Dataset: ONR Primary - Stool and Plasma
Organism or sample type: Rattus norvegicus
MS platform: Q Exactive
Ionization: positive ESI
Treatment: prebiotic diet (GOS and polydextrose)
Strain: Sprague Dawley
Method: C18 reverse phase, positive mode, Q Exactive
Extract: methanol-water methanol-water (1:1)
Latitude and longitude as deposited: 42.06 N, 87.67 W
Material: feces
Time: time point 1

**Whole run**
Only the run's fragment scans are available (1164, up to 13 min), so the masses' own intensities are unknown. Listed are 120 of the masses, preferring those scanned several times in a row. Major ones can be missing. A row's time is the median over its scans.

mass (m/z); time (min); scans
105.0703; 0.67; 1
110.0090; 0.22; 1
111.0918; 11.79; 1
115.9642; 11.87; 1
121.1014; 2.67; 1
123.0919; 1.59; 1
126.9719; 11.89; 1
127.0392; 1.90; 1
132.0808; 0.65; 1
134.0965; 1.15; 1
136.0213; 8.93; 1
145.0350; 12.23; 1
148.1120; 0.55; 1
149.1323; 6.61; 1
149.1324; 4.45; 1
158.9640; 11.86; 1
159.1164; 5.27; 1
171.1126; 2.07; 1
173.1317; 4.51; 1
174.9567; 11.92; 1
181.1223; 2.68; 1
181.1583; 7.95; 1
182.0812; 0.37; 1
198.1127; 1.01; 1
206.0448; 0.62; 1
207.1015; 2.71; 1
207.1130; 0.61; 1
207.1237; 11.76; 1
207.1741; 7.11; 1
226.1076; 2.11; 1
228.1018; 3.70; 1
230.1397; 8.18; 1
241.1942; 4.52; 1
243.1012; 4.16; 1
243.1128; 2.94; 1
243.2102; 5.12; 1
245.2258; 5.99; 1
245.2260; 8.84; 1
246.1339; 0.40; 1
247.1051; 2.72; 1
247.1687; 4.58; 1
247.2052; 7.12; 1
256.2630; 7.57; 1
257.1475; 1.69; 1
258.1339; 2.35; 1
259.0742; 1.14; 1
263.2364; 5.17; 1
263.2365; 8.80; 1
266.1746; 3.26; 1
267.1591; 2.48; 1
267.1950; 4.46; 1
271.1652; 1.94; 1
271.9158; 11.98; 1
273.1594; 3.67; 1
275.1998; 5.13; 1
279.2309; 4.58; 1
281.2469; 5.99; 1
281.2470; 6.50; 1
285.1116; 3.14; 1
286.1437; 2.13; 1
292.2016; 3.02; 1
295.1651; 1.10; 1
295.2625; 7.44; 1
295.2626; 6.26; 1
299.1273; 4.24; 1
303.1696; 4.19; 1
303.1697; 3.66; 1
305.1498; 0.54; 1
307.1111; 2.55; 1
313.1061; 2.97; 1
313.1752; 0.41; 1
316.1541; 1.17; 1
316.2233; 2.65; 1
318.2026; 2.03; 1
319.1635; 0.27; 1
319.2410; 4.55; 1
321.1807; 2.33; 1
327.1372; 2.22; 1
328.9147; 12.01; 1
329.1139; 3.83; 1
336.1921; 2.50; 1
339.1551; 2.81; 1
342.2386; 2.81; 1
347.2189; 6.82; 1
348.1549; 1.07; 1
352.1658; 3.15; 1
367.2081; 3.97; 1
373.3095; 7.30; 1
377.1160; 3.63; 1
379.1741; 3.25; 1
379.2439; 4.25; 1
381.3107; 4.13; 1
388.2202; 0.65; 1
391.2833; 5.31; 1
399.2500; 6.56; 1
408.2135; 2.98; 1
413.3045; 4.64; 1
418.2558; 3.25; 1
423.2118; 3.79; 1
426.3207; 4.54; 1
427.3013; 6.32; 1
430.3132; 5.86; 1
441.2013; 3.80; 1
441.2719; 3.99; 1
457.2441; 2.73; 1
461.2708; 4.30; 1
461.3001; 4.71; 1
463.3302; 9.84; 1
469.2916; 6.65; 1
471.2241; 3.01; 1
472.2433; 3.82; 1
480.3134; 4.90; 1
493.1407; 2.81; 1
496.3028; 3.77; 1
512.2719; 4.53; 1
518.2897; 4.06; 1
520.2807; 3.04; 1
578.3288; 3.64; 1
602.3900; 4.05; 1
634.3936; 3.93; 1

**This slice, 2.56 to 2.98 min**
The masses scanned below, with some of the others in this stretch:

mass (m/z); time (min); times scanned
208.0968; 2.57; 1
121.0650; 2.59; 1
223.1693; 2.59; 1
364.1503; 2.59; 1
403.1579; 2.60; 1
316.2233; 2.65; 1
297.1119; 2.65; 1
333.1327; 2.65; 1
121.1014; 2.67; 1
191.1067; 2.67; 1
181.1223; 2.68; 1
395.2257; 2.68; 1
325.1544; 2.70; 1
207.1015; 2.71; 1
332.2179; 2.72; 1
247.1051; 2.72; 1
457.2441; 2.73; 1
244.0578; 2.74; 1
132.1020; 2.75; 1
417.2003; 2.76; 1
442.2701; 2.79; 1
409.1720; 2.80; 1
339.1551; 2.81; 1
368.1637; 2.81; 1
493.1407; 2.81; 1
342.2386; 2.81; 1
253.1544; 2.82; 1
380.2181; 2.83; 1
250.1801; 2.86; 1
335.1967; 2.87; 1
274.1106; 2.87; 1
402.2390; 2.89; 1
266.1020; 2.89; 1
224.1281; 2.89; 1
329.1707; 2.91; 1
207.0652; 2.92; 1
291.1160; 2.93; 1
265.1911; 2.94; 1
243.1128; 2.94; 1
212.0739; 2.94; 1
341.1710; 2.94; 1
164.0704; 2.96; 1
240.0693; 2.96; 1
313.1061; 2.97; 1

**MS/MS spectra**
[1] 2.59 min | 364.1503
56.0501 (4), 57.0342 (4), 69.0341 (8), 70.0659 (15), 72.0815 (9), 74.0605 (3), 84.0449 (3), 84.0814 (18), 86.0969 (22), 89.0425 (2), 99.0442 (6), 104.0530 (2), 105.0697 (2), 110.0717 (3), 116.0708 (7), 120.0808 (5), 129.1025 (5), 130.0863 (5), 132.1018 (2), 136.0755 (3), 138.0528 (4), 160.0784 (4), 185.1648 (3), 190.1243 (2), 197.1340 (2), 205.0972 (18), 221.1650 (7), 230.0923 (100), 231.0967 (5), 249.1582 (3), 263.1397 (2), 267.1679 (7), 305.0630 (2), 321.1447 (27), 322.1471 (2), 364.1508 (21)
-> Ion formula probably C20H23NNaO4+. Another ion of the same compound would help confirm this. Estimated probability 0.82.
Annotated peaks: 56.0501: C3H6N+ | 57.0342: C3H5O+ | 69.0341: C4H5O+ | 70.0659: C4H8N+ | 72.0815: C4H10N+ | 84.0814: C5H10N+ | 86.0969: C5H12N+ | 99.0442: C5H7O2+ | 116.0708: C5H10NO2+ | 120.0808: C8H10N+ | 130.0863: C6H12NO2+ | 230.0923: C12H15NaO3+• | 364.1508: precursor

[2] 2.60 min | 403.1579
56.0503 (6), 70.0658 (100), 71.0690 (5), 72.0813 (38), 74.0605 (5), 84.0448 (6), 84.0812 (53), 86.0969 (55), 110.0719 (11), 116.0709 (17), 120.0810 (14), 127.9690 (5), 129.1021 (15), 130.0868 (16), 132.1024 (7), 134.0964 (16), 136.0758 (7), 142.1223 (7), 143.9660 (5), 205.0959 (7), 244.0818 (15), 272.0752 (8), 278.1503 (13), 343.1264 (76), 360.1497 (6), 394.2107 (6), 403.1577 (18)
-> Fragments with one fitting formula: 136.0758 C8H10NO+, 134.0964 C9H12N+, 132.1024 C6H14NO2+, 130.0868 C6H12NO2+, 129.1021 C6H13N2O+, 120.0810 C8H10N+, 116.0709 C5H10NO2+, 86.0969 C5H12N+, 84.0812 C5H10N+, 84.0448 C4H6NO+, 72.0813 C4H10N+, 70.0658 C4H8N+. Commonly read as 86.0969 (leucine or isoleucine immonium), 84.0812 (lysine or pipecolate immonium), 70.0658 (proline immonium), though other structures fit. No confident formula. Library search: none.

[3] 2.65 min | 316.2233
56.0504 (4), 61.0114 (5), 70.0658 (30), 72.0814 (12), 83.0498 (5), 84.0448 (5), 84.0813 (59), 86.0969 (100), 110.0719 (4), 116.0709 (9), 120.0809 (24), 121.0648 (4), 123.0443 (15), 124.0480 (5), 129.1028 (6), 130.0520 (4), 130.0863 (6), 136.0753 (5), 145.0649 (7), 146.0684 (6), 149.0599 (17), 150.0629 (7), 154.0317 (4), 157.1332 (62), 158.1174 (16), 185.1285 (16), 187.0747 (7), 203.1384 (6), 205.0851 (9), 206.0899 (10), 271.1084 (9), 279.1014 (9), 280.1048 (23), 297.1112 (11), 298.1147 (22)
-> Ion C15H30N3O4+, likely [M+H]+ of C15H29N3O4; structure open. This scan alone may not settle the call. Estimated probability 0.73.
Candidates for C15H29N3O4 [M+H]+, with the chance of each: Leu-Ala-Leu, CC(C)CC(N)C(=O)NC(C)C(=O)NC(CC(C)C)C(=O)O, p=10% | other, p=90%
Annotated peaks: 70.0658: C4H8N+ | 72.0814: C4H10N+ | 83.0498: C5H7O+ | 84.0448: C4H6NO+ | 84.0813: C5H10N+ | 86.0969: C5H12N+ | 116.0709: C5H10NO2+ | 120.0809: C8H10N+ | 123.0443: C7H7O2+ | 129.1028: C6H13N2O+ loss of C9H17NO3 | 130.0863: C6H12NO2+ loss of C9H18N2O2 | 136.0753: C8H10NO+ | 145.0649: C10H9O+ | 149.0599: C9H9O2+ | 157.1332: C8H17N2O+ loss of C7H13NO3 | 158.1174: C8H16NO2+ loss of C7H14N2O2 | 185.1285: C9H17N2O2+ loss of C6H13NO2 | 203.1384: C9H19N2O3+ loss of C6H11NO

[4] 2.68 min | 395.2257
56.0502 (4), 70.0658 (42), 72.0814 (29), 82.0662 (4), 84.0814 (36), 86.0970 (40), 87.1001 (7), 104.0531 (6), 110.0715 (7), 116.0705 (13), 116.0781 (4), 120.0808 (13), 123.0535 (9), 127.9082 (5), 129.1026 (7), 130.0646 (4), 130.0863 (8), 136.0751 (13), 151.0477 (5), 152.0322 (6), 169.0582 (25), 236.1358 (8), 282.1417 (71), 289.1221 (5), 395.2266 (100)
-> Ion formula probably C17H32N4NaO5+. Estimated probability 0.69.
Annotated peaks: 56.0502: C3H6N+ | 70.0658: C4H8N+ | 72.0814: C4H10N+ | 82.0662: C5H8N+ | 84.0814: C5H10N+ | 86.0970: C5H12N+ | 110.0715: C5H8N3+ | 116.0705: C5H10NO2+ | 120.0808: C8H10N+ | 123.0535: C4H8N2NaO+ | 129.1026: C6H13N2O+ | 130.0646: C9H8N+ | 130.0863: C6H12NO2+ | 136.0751: C8H10NO+ | 151.0477: C5H8N2NaO2+ | 152.0322: C5H7NNaO3+ | 169.0582: C5H10N2NaO3+ | 395.2266: precursor

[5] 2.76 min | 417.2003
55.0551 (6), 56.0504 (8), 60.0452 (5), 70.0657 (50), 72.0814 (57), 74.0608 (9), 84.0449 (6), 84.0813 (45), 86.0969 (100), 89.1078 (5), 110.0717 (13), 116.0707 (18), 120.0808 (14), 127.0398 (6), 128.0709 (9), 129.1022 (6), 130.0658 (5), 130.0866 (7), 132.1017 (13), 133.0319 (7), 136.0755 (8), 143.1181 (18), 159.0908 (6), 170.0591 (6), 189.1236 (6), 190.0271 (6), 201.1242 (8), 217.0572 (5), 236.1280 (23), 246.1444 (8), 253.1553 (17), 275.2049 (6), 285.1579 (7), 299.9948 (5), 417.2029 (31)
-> Ion C22H29N2O6+, likely [M+H]+ of C22H28N2O6; structure open. Estimated probability 0.87.
Candidates for C22H28N2O6 [M+H]+, with the chance of each: O=C(CCc1ccc(O)c(O)c1)NCCCCNC(=O)CCc1ccc(O)c(O)c1 (in silico), p=15% | O=C(CCc1ccc(O)cc1O)NCCCCNC(=O)CCc1ccc(O)cc1O, p=5% | other, p=80%
Annotated peaks: 55.0551: C4H7+ | 56.0504: C3H6N+ | 60.0452: C2H6NO+ | 70.0657: C4H8N+ | 72.0814: C4H10N+ | 74.0608: C3H8NO+ | 84.0449: C4H6NO+ | 84.0813: C5H10N+ | 86.0969: C5H12N+ | 89.1078: C4H13N2+ | 116.0707: C5H10NO2+ | 120.0808: C8H10N+ | 127.0398: C6H7O3+ | 128.0709: C6H10NO2+ | 129.1022: C6H13N2O+ | 130.0658: C9H8N+ | 130.0866: C6H12NO2+ | 132.1017: C6H14NO2+ | 136.0755: C8H10NO+ | 143.1181: C7H15N2O+ | 189.1236: C8H17N2O3+ | 201.1242: C9H17N2O3+ | 236.1280: C13H18NO3+ loss of C9H11NO3 | 253.1553: C13H21N2O3+ loss of C9H8O3 | 417.2029: precursor

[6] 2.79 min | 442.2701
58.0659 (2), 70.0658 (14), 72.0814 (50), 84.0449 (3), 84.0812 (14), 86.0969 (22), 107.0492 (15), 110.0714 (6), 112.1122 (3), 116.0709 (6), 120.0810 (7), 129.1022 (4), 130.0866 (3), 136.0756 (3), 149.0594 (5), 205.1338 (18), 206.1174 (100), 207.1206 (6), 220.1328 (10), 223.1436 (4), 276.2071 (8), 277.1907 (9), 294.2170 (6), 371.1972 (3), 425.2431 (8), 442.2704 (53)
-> Ion C25H36N3O4+, likely [M+H]+ of C25H35N3O4; structure open. Estimated probability 0.95.
Candidates for C25H35N3O4 [M+H]+, with the chance of each: NCCCCN(CCCNC(=O)CCc1ccc(O)cc1)C(=O)CCc1ccc(O)cc1 (in silico), p=17% | O=C(CCc1ccc(O)cc1)NCCCCNCCCNC(=O)CCc1ccc(O)cc1 (in silico), p=3% | other, p=80%
Annotated peaks: 70.0658: C4H8N+ | 72.0814: C4H10N+ | 84.0812: C5H10N+ | 86.0969: C5H12N+ | 107.0492: C7H7O+ | 110.0714: C5H8N3+ | 116.0709: C5H10NO2+ | 120.0810: C8H10N+ | 149.0594: C9H9O2+ | 205.1338: C12H17N2O+ | 206.1174: C12H16NO2+ | 220.1328: C13H18NO2+ | 276.2071: C16H26N3O+ loss of C9H10O3 | 277.1907: C16H25N2O2+ loss of C9H11NO2 | 294.2170: C16H28N3O2+ loss of C9H8O2 | 425.2431: C25H33N2O4+ loss of NH3 | 442.2704: precursor

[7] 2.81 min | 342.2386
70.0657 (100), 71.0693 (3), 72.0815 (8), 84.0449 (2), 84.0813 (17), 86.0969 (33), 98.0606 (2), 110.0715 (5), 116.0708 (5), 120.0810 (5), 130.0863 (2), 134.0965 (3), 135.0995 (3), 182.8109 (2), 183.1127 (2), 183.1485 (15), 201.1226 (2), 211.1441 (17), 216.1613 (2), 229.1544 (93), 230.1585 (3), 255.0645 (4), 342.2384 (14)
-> Ion C17H32N3O4+, likely [M+H]+ of C17H31N3O4; structure open. Estimated probability 0.97. Class: Carboxylic acids and derivatives.
Candidates for C17H31N3O4 [M+H]+, with the chance of each: diprotin A, CCC(C)C(N)C(=O)N1CCCC1C(=O)NC(C(=O)O)C(C)CC, p=13% | Ile-Leu-Pro, CCC(C)C(N)C(=O)NC(CC(C)C)C(=O)N1CCCC1C(=O)O, p=5% | Ile-Ile-Pro, CCC(C)C(N)C(=O)NC(C(=O)N1CCCC1C(=O)O)C(C)CC, p=4% | other, p=78%
Annotated peaks: 70.0657: C4H8N+ | 72.0815: C4H10N+ | 84.0813: C5H10N+ | 86.0969: C5H12N+ | 110.0715: C5H8N3+ | 116.0708: C5H10NO2+ | 120.0810: C8H10N+ | 183.1485: C10H19N2O+ loss of C7H13NO3 | 211.1441: C11H19N2O2+ loss of C6H13NO2 | 229.1544: C11H21N2O3+ loss of C6H11NO | 342.2384: precursor

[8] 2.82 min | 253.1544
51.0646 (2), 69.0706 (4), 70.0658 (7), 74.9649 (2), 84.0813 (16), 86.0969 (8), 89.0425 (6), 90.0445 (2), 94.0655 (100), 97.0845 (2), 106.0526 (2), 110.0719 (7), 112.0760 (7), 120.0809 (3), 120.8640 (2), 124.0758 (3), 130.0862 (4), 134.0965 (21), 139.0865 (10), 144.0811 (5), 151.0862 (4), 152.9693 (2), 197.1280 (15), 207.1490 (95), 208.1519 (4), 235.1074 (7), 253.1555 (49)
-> The ion is C13H21N2O3+. Estimated probability 0.95.
Annotated peaks: 69.0706: C5H9+ loss of C8H12N2O3 | 70.0658: C4H8N+ loss of C9H13NO3 | 84.0813: C5H10N+ loss of C8H11NO3 | 86.0969: C5H12N+ loss of C8H9NO3 | 94.0655: C6H8N+ loss of C7H13NO3 | 112.0760: C6H10NO+ loss of C7H11NO2 | 134.0965: C9H12N+ loss of C4H9NO3 | 139.0865: C7H11N2O+ loss of C6H10O2 | 144.0811: C10H10N+ | 197.1280: C10H17N2O2+ loss of C3H4O | 207.1490: C12H19N2O+ loss of CH2O2 | 253.1555: precursor

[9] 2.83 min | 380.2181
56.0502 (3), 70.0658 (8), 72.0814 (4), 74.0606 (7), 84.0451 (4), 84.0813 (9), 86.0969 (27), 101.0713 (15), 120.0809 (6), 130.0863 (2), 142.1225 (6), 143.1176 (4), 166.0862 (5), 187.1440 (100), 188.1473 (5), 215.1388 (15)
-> Ion C19H30N3O5+, likely [M+H]+ of C19H29N3O5; structure open. Estimated probability 1.00. Class: Polypeptides.
Candidates for C19H29N3O5 [M+H]+, with the chance of each: Thr-Ile-Phe, CCC(C)C(NC(=O)C(N)C(C)O)C(=O)NC(Cc1ccccc1)C(=O)O, p=44% | Thr-Leu-Phe, CC(C)CC(NC(=O)C(N)C(C)O)C(=O)NC(Cc1ccccc1)C(=O)O, p=7% | other, p=49%
Annotated peaks: 70.0658: C4H8N+ | 72.0814: C4H10N+ | 74.0606: C3H8NO+ | 84.0813: C5H10N+ | 86.0969: C5H12N+ | 101.0713: C4H9N2O+ | 120.0809: C8H10N+ | 142.1225: C8H16NO+ | 143.1176: C7H15N2O+ | 166.0862: C9H12NO2+ | 187.1440: C9H19N2O2+ loss of C10H11NO3 | 215.1388: C10H19N2O3+ loss of C9H11NO2

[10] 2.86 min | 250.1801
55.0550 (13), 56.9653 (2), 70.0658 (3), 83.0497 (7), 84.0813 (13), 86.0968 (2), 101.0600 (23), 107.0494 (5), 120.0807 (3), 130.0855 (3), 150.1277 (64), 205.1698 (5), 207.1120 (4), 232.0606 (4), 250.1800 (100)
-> The ion is C15H24NO2+. Estimated probability 0.99.
Annotated peaks: 55.0550: C4H7+ loss of C11H17NO2 | 70.0658: C4H8N+ loss of C11H16O2 | 83.0497: C5H7O+ loss of C10H17NO | 84.0813: C5H10N+ loss of C10H14O2 | 101.0600: C5H9O2+ loss of C10H15N | 107.0494: C7H7O+ loss of C8H17NO | 120.0807: C8H10N+ loss of C7H14O2 | 130.0855: C6H12NO2+ loss of C9H12 | 150.1277: C10H16N+ loss of C5H8O2 | 250.1800: precursor

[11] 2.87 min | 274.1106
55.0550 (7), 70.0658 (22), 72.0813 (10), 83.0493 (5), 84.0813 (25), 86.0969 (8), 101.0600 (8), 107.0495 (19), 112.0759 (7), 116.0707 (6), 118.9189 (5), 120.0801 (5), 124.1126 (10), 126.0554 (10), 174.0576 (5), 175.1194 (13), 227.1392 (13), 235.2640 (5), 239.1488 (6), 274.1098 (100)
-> Candidate ion formulas, none certain: C12H20NO4S+, score 0.52; C15H17ClN3+, score 0.12. If right, neutral C12H19NO4S, [M+H]+. Under C12H20NO4S+: fragment formulas: 174.0576 C7H12NO2S+, 126.0554 C6H8NO2+, 124.1126 C8H14N+, 120.0801 C8H10N+, 116.0707 C5H10NO2+, 112.0759 C6H10NO+, 107.0495 C7H7O+, 101.0600 C5H9O2+, 86.0969 C5H12N+, 84.0813 C5H10N+, 83.0493 C5H7O+, 72.0813 C4H10N+, 70.0658 C4H8N+, 55.0550 C4H7+. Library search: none.

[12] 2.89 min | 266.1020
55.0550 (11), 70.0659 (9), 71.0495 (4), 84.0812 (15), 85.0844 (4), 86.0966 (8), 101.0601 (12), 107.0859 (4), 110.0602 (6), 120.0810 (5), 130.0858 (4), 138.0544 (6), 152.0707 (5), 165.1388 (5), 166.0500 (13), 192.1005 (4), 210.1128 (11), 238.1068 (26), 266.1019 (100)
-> The ion is C13H16NO5+. Estimated probability 0.92.
Annotated peaks: 55.0550: C4H7+ | 70.0659: C4H8N+ loss of C9H8O5 | 71.0495: C4H7O+ loss of C9H9NO4 | 84.0812: C5H10N+ loss of C8H6O5 | 86.0966: C5H12N+ loss of C8H4O5 | 101.0601: C5H9O2+ loss of C8H7NO3 | 107.0859: C8H11+ loss of C5H5NO5 | 110.0602: C6H8NO+ loss of C7H8O4 | 120.0810: C8H10N+ loss of C5H6O5 | 130.0858: C6H12NO2+ loss of C7H4O3 | 138.0544: C7H8NO2+ loss of C6H8O3 | 152.0707: C8H10NO2+ loss of C5H6O3 | 166.0500: C8H8NO3+ loss of C5H8O2 | 210.1128: C11H16NO3+ loss of C2O2 | 238.1068: C12H16NO4+ loss of CO | 266.1019: precursor

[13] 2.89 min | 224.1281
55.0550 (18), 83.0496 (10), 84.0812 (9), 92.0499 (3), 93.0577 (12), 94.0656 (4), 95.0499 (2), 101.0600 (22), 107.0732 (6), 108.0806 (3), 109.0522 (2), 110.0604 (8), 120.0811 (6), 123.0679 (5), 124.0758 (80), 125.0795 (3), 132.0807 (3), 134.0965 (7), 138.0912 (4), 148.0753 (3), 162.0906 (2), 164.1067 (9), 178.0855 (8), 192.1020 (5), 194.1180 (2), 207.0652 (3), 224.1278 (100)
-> The ion is C12H18NO3+. Estimated probability 1.00.
Annotated peaks: 55.0550: C4H7+ loss of C8H11NO3 | 83.0496: C5H7O+ loss of C7H11NO2 | 84.0812: C5H10N+ loss of C7H8O3 | 92.0499: C6H6N+ loss of C6H12O3 | 93.0577: C6H7N+• | 94.0656: C6H8N+ loss of C6H10O3 | 101.0600: C5H9O2+ loss of C7H9NO | 110.0604: C6H8NO+ loss of C6H10O2 | 120.0811: C8H10N+ loss of C4H8O3 | 124.0758: C7H10NO+ loss of C5H8O2 | 134.0965: C9H12N+ loss of C3H6O3 | 138.0912: C8H12NO+ loss of C4H6O2 | 164.1067: C10H14NO+ loss of C2H4O2 | 178.0855: C10H12NO2+ loss of C2H6O | 192.1020: C11H14NO2+ loss of CH4O | 224.1278: precursor

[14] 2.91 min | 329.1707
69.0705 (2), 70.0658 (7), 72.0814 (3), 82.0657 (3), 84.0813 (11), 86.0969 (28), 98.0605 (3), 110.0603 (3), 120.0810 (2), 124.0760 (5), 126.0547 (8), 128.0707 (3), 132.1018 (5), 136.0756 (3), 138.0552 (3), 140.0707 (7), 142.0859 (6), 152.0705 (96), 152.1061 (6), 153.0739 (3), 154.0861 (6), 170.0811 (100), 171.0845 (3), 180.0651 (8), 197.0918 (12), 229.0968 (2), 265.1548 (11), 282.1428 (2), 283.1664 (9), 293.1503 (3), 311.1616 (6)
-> Ion C15H25N2O6+, likely [M+H]+ of C15H24N2O6; structure open. Estimated probability 0.88. Class: Carboxylic acids and derivatives.
Annotated peaks: 70.0658: C4H8N+ | 84.0813: C5H10N+ | 86.0969: C5H12N+ | 124.0760: C7H10NO+ | 126.0547: C6H8NO2+ | 132.1018: C6H14NO2+ loss of C9H11NO4 | 140.0707: C7H10NO2+ loss of C8H15NO4 | 142.0859: C7H12NO2+ loss of C8H13NO4 | 152.0705: C8H10NO2+ loss of C7H15NO4 | 154.0861: C8H12NO2+ loss of C7H13NO4 | 170.0811: C8H12NO3+ loss of C7H13NO3 | 180.0651: C9H10NO3+ loss of C6H15NO3 | 197.0918: C9H13N2O3+ loss of C6H12O3 | 265.1548: C14H21N2O3+ loss of CH2O2 + H2O | 283.1664: C14H23N2O4+ loss of CH2O2 | 311.1616: C15H23N2O5+ loss of H2O

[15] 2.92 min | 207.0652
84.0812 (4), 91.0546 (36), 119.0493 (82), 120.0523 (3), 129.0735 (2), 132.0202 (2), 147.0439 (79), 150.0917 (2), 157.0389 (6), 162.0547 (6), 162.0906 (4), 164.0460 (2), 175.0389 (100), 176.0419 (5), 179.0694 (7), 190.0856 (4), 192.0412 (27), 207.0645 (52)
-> [M+H-H2O]+, C11H12O5, COc1cc(C=CC(=O)O)cc(OC)c1O, Sinapic acid [level 2].
Annotated peaks: 91.0546: C7H7+ benzyl/tropylium | 119.0493: C8H7O+ loss of C3H4O3 | 147.0439: C9H7O2+ coumaroyl acylium | 175.0389: C10H7O3+ loss of CH4O | 192.0412: C10H8O4+• | 207.0645: precursor

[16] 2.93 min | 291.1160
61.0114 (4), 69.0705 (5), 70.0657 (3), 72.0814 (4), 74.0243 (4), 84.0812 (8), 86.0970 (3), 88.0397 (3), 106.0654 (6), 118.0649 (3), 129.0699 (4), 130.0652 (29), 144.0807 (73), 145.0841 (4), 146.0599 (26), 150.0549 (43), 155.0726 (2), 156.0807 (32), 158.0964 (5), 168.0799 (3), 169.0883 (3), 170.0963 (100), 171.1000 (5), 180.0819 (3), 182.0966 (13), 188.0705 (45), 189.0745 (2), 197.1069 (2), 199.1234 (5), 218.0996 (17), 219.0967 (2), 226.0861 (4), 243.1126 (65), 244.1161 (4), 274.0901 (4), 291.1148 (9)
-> Ion C15H19N2O2S+, likely [M+H]+ of C15H18N2O2S; structure open. Estimated probability 0.92.
Candidates for C15H18N2O2S [M+H]+, with the chance of each: CSCCC1NC(C(=O)O)Cc2c1[nH]c1ccccc21 (in silico), p=19% | other, p=81%
Annotated peaks: 61.0114: C2H5S+ | 69.0705: C5H9+ | 72.0814: C4H10N+ | 84.0812: C5H10N+ | 106.0654: C7H8N+ loss of C8H11NO2S | 130.0652: C9H8N+ loss of C6H11NO2S | 144.0807: C10H10N+ loss of C5H9NO2S | 146.0599: C9H8NO+ loss of C6H11NOS | 150.0549: C8H8NO2+ loss of C7H11NS | 156.0807: C11H10N+ loss of C4H9NO2S | 158.0964: C11H12N+ loss of C4H7NO2S | 170.0963: C12H12N+ loss of C3H7NO2S | 182.0966: C13H12N+ loss of C2H7NO2S | 188.0705: C11H10NO2+ loss of C4H9NS | 199.1234: C13H15N2+ loss of C2H4O2S | 218.0996: C13H16NS+ loss of C2H3NO2 | 226.0861: C14H12NO2+ | 243.1126: C14H15N2O2+ loss of CH4S | 291.1148: precursor

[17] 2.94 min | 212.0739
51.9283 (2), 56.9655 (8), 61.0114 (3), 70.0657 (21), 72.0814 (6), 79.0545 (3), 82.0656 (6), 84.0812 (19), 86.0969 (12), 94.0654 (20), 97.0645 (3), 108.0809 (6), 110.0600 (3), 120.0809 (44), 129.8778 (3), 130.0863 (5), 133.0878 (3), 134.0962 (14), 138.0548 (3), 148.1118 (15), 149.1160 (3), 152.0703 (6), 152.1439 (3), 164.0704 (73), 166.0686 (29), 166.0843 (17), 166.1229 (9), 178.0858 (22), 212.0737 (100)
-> Ion formula probably C10H14NO2S+. Estimated probability 0.61.
Annotated peaks: 70.0657: C4H8N+ loss of C6H6O2S | 72.0814: C4H10N+ loss of C6H4O2S | 79.0545: C6H7+ loss of C4H7NO2S | 82.0656: C5H8N+ loss of C5H6O2S | 84.0812: C5H10N+ loss of C5H4O2S | 94.0654: C6H8N+ loss of C4H6O2S | 97.0645: C6H9O+ loss of C4H5NOS | 108.0809: C7H10N+ loss of C3H4O2S | 110.0600: C6H8NO+ loss of C4H6OS | 120.0809: C8H10N+ loss of C2H4O2S | 130.0863: C6H12NO2+ loss of C4H2S | 134.0962: C9H12N+ loss of CH2O2S | 148.1118: C10H14N+ loss of O2S | 152.0703: C8H10NO2+ loss of C2H4S | 164.0704: C9H10NO2+ loss of CH4S | 166.0686: C9H12NS+ loss of CH2O2 | 178.0858: C10H12NO2+ loss of H2S | 212.0737: precursor

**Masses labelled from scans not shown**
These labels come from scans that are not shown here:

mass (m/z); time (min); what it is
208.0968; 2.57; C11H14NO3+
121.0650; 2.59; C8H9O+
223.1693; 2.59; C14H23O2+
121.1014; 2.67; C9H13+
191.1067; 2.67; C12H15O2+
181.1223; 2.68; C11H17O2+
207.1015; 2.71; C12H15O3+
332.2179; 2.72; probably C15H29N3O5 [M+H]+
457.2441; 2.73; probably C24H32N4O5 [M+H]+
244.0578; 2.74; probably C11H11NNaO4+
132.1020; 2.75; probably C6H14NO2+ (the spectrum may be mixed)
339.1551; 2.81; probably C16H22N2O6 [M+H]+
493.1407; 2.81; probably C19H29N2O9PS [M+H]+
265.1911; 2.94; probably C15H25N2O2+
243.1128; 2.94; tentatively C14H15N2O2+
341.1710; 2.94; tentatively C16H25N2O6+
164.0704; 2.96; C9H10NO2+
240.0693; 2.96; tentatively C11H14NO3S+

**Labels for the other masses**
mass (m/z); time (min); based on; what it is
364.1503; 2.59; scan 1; tentatively C20H23NNaO4+
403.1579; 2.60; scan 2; unassigned
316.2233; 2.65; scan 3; probably C15H29N3O4 [M+H]+
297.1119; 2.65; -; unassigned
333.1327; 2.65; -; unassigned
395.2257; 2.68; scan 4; tentatively C17H32N4NaO5+
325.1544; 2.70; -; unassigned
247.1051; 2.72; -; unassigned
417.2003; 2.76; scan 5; probably C22H28N2O6 [M+H]+
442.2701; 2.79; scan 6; probably C25H35N3O4 [M+H]+
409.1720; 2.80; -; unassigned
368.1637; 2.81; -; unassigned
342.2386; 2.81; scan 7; probably C17H31N3O4 [M+H]+
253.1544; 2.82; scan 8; C13H21N2O3+
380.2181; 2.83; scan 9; probably C19H29N3O5 [M+H]+
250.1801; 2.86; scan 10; C15H24NO2+
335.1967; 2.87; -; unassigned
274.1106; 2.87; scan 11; unassigned
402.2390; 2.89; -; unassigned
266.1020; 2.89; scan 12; C13H16NO5+
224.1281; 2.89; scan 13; C12H18NO3+
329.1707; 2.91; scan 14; probably C15H24N2O6 [M+H]+
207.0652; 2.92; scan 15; putatively Sinapic acid, C11H12O5 [M+H-H2O]+
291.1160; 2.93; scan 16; probably C15H18N2O2S [M+H]+
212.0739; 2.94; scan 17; tentatively C10H14NO2S+
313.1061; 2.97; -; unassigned